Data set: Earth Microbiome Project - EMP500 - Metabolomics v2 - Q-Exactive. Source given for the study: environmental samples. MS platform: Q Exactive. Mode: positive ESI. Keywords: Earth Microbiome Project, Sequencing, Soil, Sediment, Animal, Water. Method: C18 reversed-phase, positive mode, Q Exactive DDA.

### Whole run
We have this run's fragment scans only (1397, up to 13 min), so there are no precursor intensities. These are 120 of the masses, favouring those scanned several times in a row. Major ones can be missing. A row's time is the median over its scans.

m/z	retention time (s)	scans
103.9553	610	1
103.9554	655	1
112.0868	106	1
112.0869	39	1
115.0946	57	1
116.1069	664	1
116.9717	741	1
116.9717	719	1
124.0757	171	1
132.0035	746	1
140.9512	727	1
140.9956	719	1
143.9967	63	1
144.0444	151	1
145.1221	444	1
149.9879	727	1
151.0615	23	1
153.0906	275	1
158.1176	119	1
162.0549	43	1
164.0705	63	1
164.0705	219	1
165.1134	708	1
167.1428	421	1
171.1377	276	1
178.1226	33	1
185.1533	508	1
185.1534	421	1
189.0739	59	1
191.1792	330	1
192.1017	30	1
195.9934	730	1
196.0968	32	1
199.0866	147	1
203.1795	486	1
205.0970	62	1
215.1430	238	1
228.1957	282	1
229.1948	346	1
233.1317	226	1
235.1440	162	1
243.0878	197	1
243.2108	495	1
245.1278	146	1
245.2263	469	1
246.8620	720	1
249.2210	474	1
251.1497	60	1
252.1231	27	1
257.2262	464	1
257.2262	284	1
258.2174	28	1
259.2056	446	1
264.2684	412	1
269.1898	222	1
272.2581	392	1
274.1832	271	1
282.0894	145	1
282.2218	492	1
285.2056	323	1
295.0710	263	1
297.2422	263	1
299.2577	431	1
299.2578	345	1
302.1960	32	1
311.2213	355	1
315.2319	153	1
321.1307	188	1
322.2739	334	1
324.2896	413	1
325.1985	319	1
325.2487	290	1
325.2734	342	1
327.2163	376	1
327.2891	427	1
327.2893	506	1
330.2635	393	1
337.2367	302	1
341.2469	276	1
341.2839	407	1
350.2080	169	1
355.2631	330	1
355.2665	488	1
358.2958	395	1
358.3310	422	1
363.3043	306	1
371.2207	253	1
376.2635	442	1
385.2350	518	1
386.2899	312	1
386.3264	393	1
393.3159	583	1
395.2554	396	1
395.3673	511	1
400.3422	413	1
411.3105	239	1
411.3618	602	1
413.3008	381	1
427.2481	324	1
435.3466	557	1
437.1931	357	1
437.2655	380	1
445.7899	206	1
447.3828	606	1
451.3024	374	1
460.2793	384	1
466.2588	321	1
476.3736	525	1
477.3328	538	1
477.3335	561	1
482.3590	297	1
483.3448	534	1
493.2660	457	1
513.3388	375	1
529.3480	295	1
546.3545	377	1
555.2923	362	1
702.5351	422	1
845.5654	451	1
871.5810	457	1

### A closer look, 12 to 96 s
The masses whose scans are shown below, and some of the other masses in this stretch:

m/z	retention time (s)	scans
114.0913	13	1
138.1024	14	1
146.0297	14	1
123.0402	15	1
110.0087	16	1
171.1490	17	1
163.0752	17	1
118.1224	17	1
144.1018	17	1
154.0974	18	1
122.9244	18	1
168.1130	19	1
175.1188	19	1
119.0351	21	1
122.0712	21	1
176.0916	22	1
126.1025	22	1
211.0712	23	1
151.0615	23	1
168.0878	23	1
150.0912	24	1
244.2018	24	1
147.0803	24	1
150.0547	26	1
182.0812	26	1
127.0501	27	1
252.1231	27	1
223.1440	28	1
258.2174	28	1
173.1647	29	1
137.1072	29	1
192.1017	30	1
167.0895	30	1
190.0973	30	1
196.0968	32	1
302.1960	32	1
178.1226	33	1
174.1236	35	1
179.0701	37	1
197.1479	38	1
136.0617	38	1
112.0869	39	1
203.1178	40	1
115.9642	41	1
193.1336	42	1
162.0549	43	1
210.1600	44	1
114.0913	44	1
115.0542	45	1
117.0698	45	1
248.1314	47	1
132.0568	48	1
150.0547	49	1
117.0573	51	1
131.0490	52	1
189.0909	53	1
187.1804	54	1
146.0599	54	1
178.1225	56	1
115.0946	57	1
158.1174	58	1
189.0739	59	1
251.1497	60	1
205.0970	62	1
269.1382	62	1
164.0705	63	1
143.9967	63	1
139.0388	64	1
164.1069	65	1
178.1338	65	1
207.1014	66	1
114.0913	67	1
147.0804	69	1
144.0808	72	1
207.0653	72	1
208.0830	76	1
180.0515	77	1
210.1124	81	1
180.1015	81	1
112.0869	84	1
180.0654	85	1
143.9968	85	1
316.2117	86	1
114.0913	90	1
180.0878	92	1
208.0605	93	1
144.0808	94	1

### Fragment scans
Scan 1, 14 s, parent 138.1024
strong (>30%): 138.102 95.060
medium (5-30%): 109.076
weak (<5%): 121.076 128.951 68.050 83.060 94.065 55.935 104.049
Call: Ion formula C7H12N3+; adduct and structure open.
Peak assignments:
138.102 = C7H12N3+ (precursor)
121.076 = C7H9N2+ (NH3 lost)
109.076 = C6H9N2+ (CH3N lost)
95.060 = C5H7N2+ (C2H5N lost)

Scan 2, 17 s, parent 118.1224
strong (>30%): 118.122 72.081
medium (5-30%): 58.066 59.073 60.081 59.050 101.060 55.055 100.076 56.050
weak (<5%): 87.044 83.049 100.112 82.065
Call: Ion formula C6H16NO+; adduct and structure open.
Peak assignments:
118.122 = C6H16NO+ (precursor)
100.112 = C6H14N+ (H2O lost)
72.081 = C4H10N+ (C2H6O lost)
60.081 = C3H10N+ (C3H6O lost)
59.050 = C3H7O+ (C3H9N lost)
58.066 = C3H8N+ (C3H8O lost)
56.050 = C3H6N+
55.055 = C4H7+

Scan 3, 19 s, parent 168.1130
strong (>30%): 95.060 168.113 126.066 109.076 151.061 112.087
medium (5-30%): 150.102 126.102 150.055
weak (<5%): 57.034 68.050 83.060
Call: Likely formula C8H13N3O ([M+H]+, ion C8H14N3O+).
Possible structures for C8H13N3O [M+H]+ (probability):
N-[2-(1H-imidazol-5-yl)ethyl]propanamide, CCC(=O)NCCc1cnc[nH]1 (in silico) 0.13
not listed 0.87
Peak assignments:
168.113 = C8H14N3O+ (precursor)
150.102 = C8H12N3+ (H2O lost)
126.102 = C6H12N3+ (C2H2O lost)
126.066 = C5H8N3O+ (C3H6 lost)
112.087 = C5H10N3+ (C3H4O lost)
109.076 = C6H9N2+ (C2H5NO lost)
95.060 = C5H7N2+ (C3H7NO lost)

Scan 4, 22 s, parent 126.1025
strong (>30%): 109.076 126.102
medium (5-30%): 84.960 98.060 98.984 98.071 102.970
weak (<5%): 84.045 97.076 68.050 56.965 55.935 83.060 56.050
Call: Likely formula C6H11N3 ([M+H]+, ion C6H12N3+). Class: Organonitrogen compounds.
Peak assignments:
126.102 = C6H12N3+ (precursor)
109.076 = C6H9N2+ (NH3 lost)
98.071 = C4H8N3+ (C2H4 lost)
97.076 = C5H9N2+ (CH3N lost)

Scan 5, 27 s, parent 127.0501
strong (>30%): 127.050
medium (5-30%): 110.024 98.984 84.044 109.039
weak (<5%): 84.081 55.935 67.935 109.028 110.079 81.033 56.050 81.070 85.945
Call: Likely formula C5H6N2O2 ([M+H]+, ion C5H7N2O2+).
Possible structures for C5H6N2O2 [M+H]+ (probability):
Thymine, Cc1cnc(O)nc1O 0.27
not listed 0.73
Peak assignments:
127.050 = C5H7N2O2+ (precursor)
110.024 = C5H4NO2+ (NH3 lost)
109.039 = C5H5N2O+ (H2O lost)
84.044 = C4H6NO+ (HNCO lost)
56.050 = C3H6N+ (C2HNO2 lost)

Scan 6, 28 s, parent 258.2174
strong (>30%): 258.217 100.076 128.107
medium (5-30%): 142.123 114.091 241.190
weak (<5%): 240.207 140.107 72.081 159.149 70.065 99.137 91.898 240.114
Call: Likely formula C13H27N3O2 ([M+H]+, ion C13H28N3O2+).
Possible structures for C13H27N3O2 [M+H]+ (probability):
CCCC(=O)NCCCCNCCCNC(C)=O (in silico) 0.12
CCCC(=O)NCCCNCCCCNC(C)=O (in silico) 0.07
not listed 0.81
Peak assignments:
258.217 = C13H28N3O2+ (precursor)
241.190 = C13H25N2O2+ (NH3 lost)
142.123 = C8H16NO+
128.107 = C7H14NO+
114.091 = C6H12NO+
100.076 = C5H10NO+

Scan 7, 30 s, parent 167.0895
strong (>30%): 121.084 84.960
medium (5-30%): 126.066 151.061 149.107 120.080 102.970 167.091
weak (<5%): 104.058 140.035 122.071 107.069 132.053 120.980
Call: Ion formula C9H12NO2+; adduct and structure open. The selected precursor is its M+1 isotope peak.

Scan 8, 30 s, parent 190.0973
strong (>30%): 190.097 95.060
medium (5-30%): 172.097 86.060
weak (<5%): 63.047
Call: Likely formula C10H11N3O ([M+H]+, ion C10H12N3O+).
Peak assignments:
190.097 = C10H12N3O+ (precursor)
95.060 = C5H7N2+ (C5H5NO lost)
86.060 = C4H8NO+

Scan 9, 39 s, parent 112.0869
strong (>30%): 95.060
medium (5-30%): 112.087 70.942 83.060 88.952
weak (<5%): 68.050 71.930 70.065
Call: Ion formula C5H10N3+; adduct and structure open. Class: Organonitrogen compounds.
Peak assignments:
112.087 = C5H10N3+ (precursor)
95.060 = C5H7N2+ (NH3 lost)
83.060 = C4H7N2+ (CH3N lost)

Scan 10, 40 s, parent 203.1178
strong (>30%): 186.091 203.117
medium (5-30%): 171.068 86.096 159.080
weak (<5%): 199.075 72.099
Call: Ion formula C12H15N2O+; adduct and structure open.
Peak assignments:
203.117 = C12H15N2O+ (precursor)
186.091 = C12H12NO+ (NH3 lost)
171.068 = C11H9NO+•
159.080 = C11H11O+ (CH4N2 lost)

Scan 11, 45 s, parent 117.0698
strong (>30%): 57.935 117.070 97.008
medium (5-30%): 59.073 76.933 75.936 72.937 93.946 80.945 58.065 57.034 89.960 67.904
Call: Best ion formula, uncertain: C9H9+. May be an in-source fragment. Much of the strong signal is not assigned to this ion.

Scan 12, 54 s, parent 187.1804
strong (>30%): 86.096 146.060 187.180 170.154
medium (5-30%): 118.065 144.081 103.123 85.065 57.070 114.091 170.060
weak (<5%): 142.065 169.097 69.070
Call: Likely formula C10H22N2O ([M+H]+, ion C10H23N2O+). Class: Carboximidic acids and derivatives.
Possible structures for C10H22N2O [M+H]+ (probability):
C5:0 Cadaverine, CCCCC(=O)NCCCCCN (in silico) 0.08
N-(5-aminopentyl)-3-methylbutanamide, CC(C)CC(=O)NCCCCCN (in silico) 0.04
not listed 0.88
Peak assignments:
187.180 = C10H23N2O+ (precursor)
170.154 = C10H20NO+ (NH3 lost)
114.091 = C6H12NO+ (C4H11N lost)
103.123 = C5H15N2+ (C5H8O lost)
86.096 = C5H12N+
85.065 = C5H9O+
57.070 = C4H9+

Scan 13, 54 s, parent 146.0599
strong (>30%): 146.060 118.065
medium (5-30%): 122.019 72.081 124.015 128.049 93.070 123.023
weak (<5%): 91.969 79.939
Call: Ion formula C9H8NO+; adduct and structure open.
Peak assignments:
146.060 = C9H8NO+ (precursor)
128.049 = C9H6N+ (H2O lost)
118.065 = C8H8N+ (CO lost)

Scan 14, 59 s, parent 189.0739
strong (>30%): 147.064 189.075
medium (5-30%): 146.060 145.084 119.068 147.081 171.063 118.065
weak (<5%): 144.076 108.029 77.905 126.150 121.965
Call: Likely siloxane background ion.

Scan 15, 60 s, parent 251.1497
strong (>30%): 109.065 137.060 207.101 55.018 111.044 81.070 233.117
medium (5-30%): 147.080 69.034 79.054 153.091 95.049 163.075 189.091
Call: Likely formula C12H18N4O2 ([M+H]+, ion C12H19N4O2+). A better scan would help confirm this.
Possible structures for C12H18N4O2 [M+H]+ (probability):
N-[4-(diaminomethylideneamino)butyl]-4-hydroxybenzamide, NC(N)=NCCCCNC(=O)c1ccc(O)cc1 0.15
not listed 0.85
Peak assignments:
163.075 = C10H11O2+ (C2H8N4 lost)
153.091 = C9H13O2+ (C3H6N4 lost)
147.080 = C10H11O+
137.060 = C8H9O2+
111.044 = C6H7O2+
109.065 = C7H9O+
95.049 = C6H7O+
81.070 = C6H9+
79.054 = C6H7+
69.034 = C4H5O+
55.018 = C3H3O+

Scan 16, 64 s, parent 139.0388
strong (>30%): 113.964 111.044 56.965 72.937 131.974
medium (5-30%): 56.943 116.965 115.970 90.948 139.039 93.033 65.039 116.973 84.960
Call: Likely formula C7H6O3 ([M+H]+, ion C7H7O3+). Much of the strong signal is not assigned to this ion.

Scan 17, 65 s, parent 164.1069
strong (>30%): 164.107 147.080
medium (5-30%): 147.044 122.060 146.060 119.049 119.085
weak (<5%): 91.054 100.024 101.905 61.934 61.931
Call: Likely formula C10H13NO ([M+H]+, ion C10H14NO+).
Possible structures for C10H13NO [M+H]+ (probability):
2,2-Dimethyl-2,3-dihydro-1-benzofuran-7-amine, CC1(C)Cc2cccc(N)c2O1 0.10
1-[3-(aminomethyl)-4-methylphenyl]ethanone, CC(=O)c1ccc(C)c(CN)c1 0.04
not listed 0.86
Peak assignments:
164.107 = C10H14NO+ (precursor)
147.080 = C10H11O+ (NH3 lost)
122.060 = C7H8NO+ (C3H6 lost)
119.085 = C9H11+ (CH3NO lost)
119.049 = C8H7O+ (C2H7N lost)
91.054 = C7H7+ (C3H7NO lost)

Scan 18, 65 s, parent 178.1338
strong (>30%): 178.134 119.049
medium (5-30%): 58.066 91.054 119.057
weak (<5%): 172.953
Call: Best ion formula, uncertain: C10H16N3+.

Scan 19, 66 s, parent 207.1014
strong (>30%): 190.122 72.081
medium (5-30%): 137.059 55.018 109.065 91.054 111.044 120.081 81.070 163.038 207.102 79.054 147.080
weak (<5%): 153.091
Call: Small ions: 111.044 C6H7O2+, 109.065 C7H9O+, 91.054 C7H7+, 81.070 C6H9+, 79.054 C6H7+, 72.081 C4H10N+, 55.018 C3H3O+. Often a marker: 91.054 (benzyl or tropylium); isomers are possible.

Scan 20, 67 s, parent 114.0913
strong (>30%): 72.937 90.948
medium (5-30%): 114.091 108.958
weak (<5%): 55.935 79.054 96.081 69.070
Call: Best ion formula, uncertain: C6H12NO+. Much of the strong signal is not assigned to this ion.

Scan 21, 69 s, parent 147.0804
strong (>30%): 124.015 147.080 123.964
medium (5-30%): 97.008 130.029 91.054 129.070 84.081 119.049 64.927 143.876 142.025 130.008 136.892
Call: Comes out with scan 17, and the two masses fit one molecule, C10H13NO, as [M+H]+ there and [M+H-NH3]+ here. From this scan alone: Precursor loses H2O to 129.070, C2H4 to 119.049. Small ions: 129.070 C10H9+, 91.054 C7H7+, 84.081 C5H10N+. Often a marker: 91.054 (benzyl or tropylium), 84.081 (lysine or pipecolate immonium); isomers are possible.

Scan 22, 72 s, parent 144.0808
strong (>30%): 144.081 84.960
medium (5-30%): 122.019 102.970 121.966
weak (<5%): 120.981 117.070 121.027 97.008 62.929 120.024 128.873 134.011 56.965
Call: Ion formula C10H10N+; adduct and structure open. A better scan would help confirm this. Much of the strong signal is not assigned to this ion.

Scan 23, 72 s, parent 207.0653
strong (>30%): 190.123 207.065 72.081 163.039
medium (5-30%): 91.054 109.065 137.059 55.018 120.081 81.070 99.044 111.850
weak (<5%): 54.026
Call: Small ions: 109.065 C7H9O+, 99.044 C5H7O2+, 91.054 C7H7+, 81.070 C6H9+, 72.081 C4H10N+, 55.018 C3H3O+. Often a marker: 91.054 (benzyl or tropylium); isomers are possible.

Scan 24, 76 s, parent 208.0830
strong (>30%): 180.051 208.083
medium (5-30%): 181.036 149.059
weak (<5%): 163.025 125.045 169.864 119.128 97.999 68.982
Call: Best ion formula, uncertain: C8H10N5O2+.
Peak assignments:
208.083 = C8H10N5O2+ (precursor)
180.051 = C6H6N5O2+ (C2H4 lost)

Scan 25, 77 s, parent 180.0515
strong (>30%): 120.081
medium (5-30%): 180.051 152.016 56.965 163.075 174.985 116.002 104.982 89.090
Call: Best ion formula, uncertain: C6H6N5O2+. May be an in-source fragment.

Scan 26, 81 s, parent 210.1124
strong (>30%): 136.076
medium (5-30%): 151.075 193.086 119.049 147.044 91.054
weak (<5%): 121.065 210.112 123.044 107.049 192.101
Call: C11H15NO3, seen as [M+H]+. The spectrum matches Tyrosine ethyl ester, Oc1ccc(CC(N)C(=O)OCC)cc1 (MSI level 2). A positional isomer or stereoisomer could give the same spectrum.
Peak assignments:
210.112 = C11H16NO3+ (precursor)
193.086 = C11H13O3+ (NH3 lost)
151.075 = C9H11O2+ (C2H5NO lost)
147.044 = C9H7O2+
136.076 = C8H10NO+ tyrosine immonium
123.044 = C7H7O2+ (C4H9NO lost)
121.065 = C8H9O+ (C3H7NO2 lost)
119.049 = C8H7O+ (C3H9NO2 lost)
107.049 = C7H7O+ hydroxybenzyl
91.054 = C7H7+ benzyl/tropylium

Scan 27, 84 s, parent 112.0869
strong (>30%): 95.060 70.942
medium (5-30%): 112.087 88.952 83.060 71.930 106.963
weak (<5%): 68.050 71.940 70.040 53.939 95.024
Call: Likely Histamine, NCCc1c[nH]cn1 (C5H9N3, [M+H]+).
Possible structures for C5H9N3 [M+H]+ (probability):
Histamine, NCCc1c[nH]cn1 0.88
not listed 0.12
Peak assignments:
112.087 = C5H10N3+ (precursor)
95.060 = C5H7N2+ (NH3 lost)
83.060 = C4H7N2+ (CH3N lost)
68.050 = C4H6N+ (CH4N2 lost)

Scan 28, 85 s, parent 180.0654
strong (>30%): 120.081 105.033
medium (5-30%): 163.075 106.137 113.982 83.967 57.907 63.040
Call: Tentatively Hippuric acid, O=C(O)CNC(=O)c1ccccc1 (C9H9NO3, [M+H]+).
Possible structures for C9H9NO3 [M+H]+ (probability):
Hippuric acid, O=C(O)CNC(=O)c1ccccc1 0.55
endo-N-Hydroxy-5-norbornene-2,3-dicarboximide, O=C1C2C3C=CC(C3)C2C(=O)N1O 0.05
9-oxa-4-azatetracyclo[5.3.1.02,6.08,10]undecane-3,5-dione, O=C1NC(=O)C2C3CC(C4OC34)C12 0.04
not listed 0.36
Peak assignments:
105.033 = C7H5O+ (C2H5NO2 lost)

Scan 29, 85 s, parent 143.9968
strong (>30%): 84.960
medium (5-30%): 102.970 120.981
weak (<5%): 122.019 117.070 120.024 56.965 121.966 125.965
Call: Likely inorganic or metal-containing ion.

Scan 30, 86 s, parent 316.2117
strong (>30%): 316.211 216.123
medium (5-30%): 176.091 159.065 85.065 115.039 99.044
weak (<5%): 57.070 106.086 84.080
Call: Tentatively COC(=O)CCC(=O)OCCN1C(C)(C)CC(O)CC1(C)C (C16H29NO5, [M+H]+).
Possible structures for C16H29NO5 [M+H]+ (probability):
COC(=O)CCC(=O)OCCN1C(C)(C)CC(O)CC1(C)C 0.65
C=C(CC(=O)OC)OOCCN1C(C)(C)CC(O)CC1(C)C 0.06
COC(=O)CCC(=O)OCCN1C(C)(C)CCC(O)C1(C)C 0.03
not listed 0.26
Peak assignments:
316.211 = C16H30NO5+ (precursor)
216.123 = C10H18NO4+
176.091 = C7H14NO4+
159.065 = C7H11O4+
115.039 = C5H7O3+
106.086 = C4H12NO2+
99.044 = C5H7O2+
85.065 = C5H9O+
84.080 = C5H10N+
57.070 = C4H9+

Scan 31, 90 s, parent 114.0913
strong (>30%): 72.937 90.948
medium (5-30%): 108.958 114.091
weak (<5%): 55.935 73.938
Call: Best ion formula, uncertain: C6H12NO+. Much of the strong signal is not assigned to this ion.

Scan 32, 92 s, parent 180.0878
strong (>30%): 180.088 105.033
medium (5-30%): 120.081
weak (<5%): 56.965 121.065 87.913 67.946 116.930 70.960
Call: Small ions: 120.081 C8H10N+.

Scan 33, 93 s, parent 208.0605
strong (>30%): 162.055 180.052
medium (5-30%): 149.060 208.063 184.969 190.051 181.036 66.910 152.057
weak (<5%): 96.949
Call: Best ion formula, uncertain: C10H10NO4+.
Possible structures for C10H9NO4 [M+H]+ (probability):
JS-1, O=C(O)C1Cc2cc(O)c(O)cc2C=N1 0.11
6,8-dihydroxy-3,4-dihydroisoquinoline-3-carboxylic acid, O=C(O)C1Cc2cc(O)cc(O)c2C=N1 0.07
not listed 0.82
Peak assignments:
208.063 = C10H10NO4+ (precursor)
190.051 = C10H8NO3+ (H2O lost)
162.055 = C9H8NO2+ (CH2O2 lost)
149.060 = C9H9O2+ (CHNO2 lost)

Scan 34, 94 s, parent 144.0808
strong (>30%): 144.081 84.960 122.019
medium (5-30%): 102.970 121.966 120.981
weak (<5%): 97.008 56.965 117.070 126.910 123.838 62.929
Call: Ion formula C10H10N+; adduct and structure open. A better scan would help confirm this. Much of the strong signal is not assigned to this ion.

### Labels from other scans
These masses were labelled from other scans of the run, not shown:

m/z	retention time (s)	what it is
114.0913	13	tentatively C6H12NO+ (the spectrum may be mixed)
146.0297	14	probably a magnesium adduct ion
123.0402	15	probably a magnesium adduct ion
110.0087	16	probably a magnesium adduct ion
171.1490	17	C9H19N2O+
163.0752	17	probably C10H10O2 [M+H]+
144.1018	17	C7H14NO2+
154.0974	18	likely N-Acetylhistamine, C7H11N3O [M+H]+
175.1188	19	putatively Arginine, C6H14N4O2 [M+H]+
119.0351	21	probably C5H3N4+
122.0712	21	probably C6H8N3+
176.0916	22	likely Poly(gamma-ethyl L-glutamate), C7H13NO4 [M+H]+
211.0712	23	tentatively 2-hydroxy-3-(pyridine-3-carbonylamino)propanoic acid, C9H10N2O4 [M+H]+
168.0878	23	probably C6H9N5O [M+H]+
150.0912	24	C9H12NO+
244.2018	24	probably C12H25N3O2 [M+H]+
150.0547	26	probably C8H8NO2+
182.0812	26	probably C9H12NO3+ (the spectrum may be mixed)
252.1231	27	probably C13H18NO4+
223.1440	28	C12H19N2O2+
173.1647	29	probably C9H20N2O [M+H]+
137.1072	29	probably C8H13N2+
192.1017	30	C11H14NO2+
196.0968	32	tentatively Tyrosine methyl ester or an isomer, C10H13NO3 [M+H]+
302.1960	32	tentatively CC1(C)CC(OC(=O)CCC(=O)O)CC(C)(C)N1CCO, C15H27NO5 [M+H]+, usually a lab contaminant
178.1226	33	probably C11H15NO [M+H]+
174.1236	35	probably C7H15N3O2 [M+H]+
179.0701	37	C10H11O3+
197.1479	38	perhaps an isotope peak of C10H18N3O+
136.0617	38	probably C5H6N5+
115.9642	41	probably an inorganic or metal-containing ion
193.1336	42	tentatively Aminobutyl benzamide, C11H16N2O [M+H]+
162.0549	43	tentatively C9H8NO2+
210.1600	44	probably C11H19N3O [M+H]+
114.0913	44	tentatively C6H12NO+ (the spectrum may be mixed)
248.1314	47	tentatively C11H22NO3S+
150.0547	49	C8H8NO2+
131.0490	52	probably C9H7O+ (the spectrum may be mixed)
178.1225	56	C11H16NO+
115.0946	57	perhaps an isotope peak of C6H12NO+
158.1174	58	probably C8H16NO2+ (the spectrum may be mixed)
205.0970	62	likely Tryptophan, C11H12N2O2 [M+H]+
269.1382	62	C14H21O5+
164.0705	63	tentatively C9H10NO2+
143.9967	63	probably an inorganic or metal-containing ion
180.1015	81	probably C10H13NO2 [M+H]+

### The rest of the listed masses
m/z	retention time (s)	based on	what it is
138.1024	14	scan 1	C7H12N3+
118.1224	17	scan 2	C6H16NO+
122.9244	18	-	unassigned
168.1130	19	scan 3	probably C8H13N3O [M+H]+
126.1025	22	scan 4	probably C6H11N3 [M+H]+
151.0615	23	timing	probably [M+H-NH3]+ of the molecule that gives 168.0878 (C6H9N5O)
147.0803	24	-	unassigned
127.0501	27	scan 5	probably C5H6N2O2 [M+H]+
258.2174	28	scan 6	probably C13H27N3O2 [M+H]+
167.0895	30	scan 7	perhaps an isotope peak of C9H12NO2+
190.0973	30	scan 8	probably C10H11N3O [M+H]+
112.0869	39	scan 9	C5H10N3+
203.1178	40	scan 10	C12H15N2O+
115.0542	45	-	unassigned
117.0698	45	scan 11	tentatively C9H9+ (the spectrum may be mixed)
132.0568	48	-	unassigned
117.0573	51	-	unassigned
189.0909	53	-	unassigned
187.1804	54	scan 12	probably C10H22N2O [M+H]+
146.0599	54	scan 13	C9H8NO+
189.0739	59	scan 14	probably a siloxane background ion
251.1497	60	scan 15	probably C12H18N4O2 [M+H]+
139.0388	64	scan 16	probably C7H6O3 [M+H]+ (the spectrum may be mixed)
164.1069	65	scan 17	probably C10H13NO [M+H]+
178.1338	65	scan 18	tentatively C10H16N3+
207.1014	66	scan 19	unassigned
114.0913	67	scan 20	tentatively C6H12NO+ (the spectrum may be mixed)
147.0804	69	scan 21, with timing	probably [M+H-NH3]+ of the molecule that gives 164.1069 (C10H13NO)
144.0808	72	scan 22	probably C10H10N+ (the spectrum may be mixed)
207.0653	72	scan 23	unassigned
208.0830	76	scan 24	tentatively C8H10N5O2+
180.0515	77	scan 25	tentatively C6H6N5O2+
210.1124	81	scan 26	putatively Tyrosine ethyl ester, C11H15NO3 [M+H]+
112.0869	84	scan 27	likely Histamine, C5H9N3 [M+H]+
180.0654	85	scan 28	tentatively Hippuric acid, C9H9NO3 [M+H]+
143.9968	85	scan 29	probably an inorganic or metal-containing ion
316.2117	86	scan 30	tentatively COC(=O)CCC(=O)OCCN1C(C)(C)CC(O)CC1(C)C, C16H29NO5 [M+H]+, usually a lab contaminant
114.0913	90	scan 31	tentatively C6H12NO+ (the spectrum may be mixed)
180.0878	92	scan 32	unassigned
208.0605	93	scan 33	tentatively C10H10NO4+
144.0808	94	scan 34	probably C10H10N+ (the spectrum may be mixed)

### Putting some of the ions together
- At 23 s, 2 masses probably come from one molecule, C6H9N5O: 168.0878 [M+H]+ and 151.0615 [M+H-NH3]+.
- At 65 s, 2 masses probably come from one molecule, C10H13NO: 164.1069 [M+H]+ and 147.0804 [M+H-NH3]+.